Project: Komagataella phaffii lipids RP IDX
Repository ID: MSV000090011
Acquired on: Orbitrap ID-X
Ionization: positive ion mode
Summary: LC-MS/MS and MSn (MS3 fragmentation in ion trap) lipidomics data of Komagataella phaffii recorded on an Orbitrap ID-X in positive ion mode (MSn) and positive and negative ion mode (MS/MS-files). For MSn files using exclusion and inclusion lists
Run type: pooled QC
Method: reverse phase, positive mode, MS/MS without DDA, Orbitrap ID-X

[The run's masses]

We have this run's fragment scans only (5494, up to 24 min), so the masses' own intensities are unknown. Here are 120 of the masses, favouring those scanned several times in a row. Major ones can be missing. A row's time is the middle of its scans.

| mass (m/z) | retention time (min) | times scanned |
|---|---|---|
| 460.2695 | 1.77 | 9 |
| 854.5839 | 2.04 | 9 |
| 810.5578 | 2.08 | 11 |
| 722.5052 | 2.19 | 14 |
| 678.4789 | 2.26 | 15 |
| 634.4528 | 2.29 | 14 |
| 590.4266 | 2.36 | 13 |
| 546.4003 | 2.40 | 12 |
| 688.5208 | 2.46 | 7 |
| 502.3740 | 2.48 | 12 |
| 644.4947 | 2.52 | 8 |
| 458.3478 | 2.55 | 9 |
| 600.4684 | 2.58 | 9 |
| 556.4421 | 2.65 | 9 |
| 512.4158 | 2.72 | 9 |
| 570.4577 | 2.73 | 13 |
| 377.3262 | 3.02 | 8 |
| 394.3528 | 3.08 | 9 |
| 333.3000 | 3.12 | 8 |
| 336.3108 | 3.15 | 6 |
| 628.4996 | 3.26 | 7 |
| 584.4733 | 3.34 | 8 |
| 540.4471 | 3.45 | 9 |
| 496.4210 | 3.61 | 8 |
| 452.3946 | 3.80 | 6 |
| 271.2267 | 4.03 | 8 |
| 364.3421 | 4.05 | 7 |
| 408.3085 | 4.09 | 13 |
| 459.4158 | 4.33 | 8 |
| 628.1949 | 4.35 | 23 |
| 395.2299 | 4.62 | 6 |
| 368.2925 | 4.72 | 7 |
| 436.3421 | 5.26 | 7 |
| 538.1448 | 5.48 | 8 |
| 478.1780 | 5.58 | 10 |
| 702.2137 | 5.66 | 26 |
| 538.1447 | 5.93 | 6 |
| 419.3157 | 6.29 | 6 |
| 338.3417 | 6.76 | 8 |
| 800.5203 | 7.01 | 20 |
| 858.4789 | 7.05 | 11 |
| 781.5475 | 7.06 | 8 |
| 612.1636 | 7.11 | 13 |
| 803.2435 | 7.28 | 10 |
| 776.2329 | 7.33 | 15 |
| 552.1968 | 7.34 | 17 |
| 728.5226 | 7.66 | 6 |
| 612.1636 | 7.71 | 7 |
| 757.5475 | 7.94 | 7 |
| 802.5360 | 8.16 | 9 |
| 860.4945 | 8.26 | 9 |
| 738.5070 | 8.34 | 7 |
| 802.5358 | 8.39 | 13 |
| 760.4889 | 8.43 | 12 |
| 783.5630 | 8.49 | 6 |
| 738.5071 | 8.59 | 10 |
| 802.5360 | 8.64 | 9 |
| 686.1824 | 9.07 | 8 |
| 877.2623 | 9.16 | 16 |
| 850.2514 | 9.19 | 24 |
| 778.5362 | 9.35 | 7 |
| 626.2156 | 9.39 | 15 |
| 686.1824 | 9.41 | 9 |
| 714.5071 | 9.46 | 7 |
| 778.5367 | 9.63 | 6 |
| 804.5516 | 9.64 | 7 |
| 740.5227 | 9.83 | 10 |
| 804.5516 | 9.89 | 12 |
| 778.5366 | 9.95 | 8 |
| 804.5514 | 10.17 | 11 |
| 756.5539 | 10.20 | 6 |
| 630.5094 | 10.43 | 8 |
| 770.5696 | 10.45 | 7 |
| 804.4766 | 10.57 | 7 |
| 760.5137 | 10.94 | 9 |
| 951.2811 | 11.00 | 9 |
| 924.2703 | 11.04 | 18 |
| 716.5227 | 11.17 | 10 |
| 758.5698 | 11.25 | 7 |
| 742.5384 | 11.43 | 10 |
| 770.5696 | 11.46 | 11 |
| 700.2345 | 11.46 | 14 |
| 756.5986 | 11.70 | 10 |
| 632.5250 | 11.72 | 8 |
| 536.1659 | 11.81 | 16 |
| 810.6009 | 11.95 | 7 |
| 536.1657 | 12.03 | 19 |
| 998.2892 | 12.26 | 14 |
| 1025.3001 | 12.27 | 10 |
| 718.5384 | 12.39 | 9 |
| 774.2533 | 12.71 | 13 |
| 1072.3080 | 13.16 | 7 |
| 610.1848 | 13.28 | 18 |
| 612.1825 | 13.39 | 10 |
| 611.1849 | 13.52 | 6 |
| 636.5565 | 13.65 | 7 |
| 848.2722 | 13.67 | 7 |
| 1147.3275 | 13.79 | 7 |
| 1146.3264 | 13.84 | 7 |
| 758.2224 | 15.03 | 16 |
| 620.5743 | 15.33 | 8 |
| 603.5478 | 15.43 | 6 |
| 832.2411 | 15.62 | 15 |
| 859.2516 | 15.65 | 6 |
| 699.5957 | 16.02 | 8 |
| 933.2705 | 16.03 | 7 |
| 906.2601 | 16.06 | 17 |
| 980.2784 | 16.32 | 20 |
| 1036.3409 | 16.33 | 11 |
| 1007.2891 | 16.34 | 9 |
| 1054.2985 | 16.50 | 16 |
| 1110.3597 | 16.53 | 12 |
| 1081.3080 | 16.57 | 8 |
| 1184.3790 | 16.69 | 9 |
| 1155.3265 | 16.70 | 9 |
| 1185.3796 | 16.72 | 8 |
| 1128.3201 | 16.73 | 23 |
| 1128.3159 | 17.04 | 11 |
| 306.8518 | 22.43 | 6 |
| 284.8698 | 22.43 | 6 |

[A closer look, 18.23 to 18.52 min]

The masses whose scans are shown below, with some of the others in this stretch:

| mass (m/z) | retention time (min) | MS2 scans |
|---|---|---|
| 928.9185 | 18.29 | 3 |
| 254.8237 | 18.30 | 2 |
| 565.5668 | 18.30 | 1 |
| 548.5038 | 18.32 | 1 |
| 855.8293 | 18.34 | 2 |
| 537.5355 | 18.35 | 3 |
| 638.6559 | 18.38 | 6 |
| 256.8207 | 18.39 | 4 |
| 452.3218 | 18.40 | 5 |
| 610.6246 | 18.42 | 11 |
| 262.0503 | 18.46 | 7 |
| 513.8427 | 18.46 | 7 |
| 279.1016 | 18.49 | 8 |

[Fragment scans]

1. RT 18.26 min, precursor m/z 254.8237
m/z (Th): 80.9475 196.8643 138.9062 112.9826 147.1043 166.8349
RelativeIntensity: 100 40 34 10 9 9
Reads as salt cluster ion (Cl4Na5+).

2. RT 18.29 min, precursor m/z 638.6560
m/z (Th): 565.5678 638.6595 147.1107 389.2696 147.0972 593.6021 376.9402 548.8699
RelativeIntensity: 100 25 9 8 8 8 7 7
Reads as inorganic or metal-containing ion.

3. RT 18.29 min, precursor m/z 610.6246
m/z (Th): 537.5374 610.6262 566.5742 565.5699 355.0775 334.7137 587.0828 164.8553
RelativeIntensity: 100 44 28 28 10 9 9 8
Reads as inorganic or metal-containing ion.

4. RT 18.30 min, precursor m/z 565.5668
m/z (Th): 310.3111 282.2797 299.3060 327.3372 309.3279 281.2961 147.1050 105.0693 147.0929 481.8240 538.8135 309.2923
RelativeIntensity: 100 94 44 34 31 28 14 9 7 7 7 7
The ion is C36H73N2O2+.

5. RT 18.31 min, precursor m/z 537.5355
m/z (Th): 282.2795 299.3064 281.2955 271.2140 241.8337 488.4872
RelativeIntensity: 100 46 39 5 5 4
Likely N-[2-(hexadecanoylamino)ethyl]hexadecanamide, CCCCCCCCCCCCCCCC(=O)NCCNC(=O)CCCCCCCCCCCCCCC or a close isomer (C34H68N2O2, [M+H]+). Likely class: Fatty Acyls.
Peak formulas, by exact mass:
- 282.2795 C18H36NO+
- 281.2955 C18H37N2+

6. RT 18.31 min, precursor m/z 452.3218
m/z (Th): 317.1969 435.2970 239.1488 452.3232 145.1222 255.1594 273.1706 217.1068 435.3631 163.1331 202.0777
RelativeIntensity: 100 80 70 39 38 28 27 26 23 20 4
Best ion formula, uncertain: C22H46NO8+.

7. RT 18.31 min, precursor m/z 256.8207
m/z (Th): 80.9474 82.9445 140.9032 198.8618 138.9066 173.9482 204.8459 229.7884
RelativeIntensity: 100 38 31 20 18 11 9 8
Reads as inorganic or metal-containing ion.

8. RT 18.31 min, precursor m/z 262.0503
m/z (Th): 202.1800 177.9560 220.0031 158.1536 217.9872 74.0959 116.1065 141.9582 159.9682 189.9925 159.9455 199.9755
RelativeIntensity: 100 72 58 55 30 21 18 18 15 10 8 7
Precursor loses C3H6 to 220.0031.

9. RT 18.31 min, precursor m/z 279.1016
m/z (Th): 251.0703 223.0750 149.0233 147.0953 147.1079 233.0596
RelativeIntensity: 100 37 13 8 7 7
Best ion formula, uncertain: C18H15O3+.
Peak formulas, by exact mass:
- 251.0703 C16H11O3+ (loss of C2H4)
- 233.0596 C16H9O2+ (loss of C2H6O)
- 223.0750 C15H11O2+ (loss of C3H4O)
- 149.0233 C8H5O3+ (loss of C10H10)

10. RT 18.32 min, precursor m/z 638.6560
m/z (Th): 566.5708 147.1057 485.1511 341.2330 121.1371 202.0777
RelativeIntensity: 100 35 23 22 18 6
Reads as inorganic or metal-containing ion. This scan alone may not settle the call.

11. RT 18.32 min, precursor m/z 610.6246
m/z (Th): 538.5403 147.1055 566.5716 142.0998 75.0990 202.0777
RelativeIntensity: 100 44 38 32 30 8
Reads as inorganic or metal-containing ion. This scan alone may not settle the call.

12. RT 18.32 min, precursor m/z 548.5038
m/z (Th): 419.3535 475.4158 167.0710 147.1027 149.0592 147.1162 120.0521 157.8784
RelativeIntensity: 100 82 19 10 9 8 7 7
The ion is C35H66NO3+. This scan alone may not settle the call.

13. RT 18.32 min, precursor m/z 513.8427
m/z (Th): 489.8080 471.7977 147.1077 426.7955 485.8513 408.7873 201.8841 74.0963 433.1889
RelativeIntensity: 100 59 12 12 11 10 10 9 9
Reads as inorganic or metal-containing ion.

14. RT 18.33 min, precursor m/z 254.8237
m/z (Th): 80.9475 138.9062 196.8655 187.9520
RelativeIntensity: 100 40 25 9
Reads as inorganic or metal-containing ion.

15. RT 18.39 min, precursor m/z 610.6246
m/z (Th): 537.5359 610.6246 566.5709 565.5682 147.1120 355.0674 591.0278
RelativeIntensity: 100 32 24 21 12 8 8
Reads as inorganic or metal-containing ion.

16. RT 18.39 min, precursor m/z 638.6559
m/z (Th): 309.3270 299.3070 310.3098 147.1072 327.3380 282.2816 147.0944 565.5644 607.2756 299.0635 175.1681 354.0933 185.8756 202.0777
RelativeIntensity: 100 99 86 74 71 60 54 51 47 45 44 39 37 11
Reads as inorganic or metal-containing ion. This scan alone may not settle the call.

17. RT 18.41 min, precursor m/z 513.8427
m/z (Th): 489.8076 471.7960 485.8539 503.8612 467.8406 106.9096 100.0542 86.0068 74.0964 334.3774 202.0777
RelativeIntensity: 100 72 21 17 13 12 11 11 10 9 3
Reads as inorganic or metal-containing ion.

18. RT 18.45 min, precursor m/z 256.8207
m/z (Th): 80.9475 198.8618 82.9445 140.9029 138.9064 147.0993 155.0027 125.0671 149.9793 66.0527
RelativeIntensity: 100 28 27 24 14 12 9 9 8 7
Reads as inorganic or metal-containing ion.

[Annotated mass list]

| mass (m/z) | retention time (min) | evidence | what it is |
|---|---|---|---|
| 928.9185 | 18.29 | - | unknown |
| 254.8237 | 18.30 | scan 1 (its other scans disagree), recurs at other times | probably a salt cluster ion (perhaps background, or a peak's tail) |
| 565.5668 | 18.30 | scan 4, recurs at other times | probably C36H73N2O2+ (perhaps background, or a peak's tail) |
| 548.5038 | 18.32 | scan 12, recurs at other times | probably C35H66NO3+ (perhaps background, or a peak's tail) |
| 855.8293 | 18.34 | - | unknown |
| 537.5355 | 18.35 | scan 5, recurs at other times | likely N-[2-(hexadecanoylamino)ethyl]hexadecanamide or an isomer, C34H68N2O2 [M+H]+, usually a lab contaminant (perhaps background, or a peak's tail) |
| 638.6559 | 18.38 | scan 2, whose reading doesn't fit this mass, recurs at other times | unknown (perhaps background, or a peak's tail) |
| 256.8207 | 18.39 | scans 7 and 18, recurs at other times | probably an inorganic or metal-containing ion (perhaps background, or a peak's tail) |
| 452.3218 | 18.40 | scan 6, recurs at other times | tentatively C22H46NO8+ (perhaps background, or a peak's tail) |
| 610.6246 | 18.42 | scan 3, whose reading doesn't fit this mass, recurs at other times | unknown (perhaps background, or a peak's tail) |
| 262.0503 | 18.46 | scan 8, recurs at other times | unknown (perhaps background, or a peak's tail) |
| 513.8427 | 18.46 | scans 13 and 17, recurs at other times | probably an inorganic or metal-containing ion (perhaps background, or a peak's tail) |
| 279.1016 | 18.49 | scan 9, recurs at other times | tentatively C18H15O3+ (perhaps background, or a peak's tail) |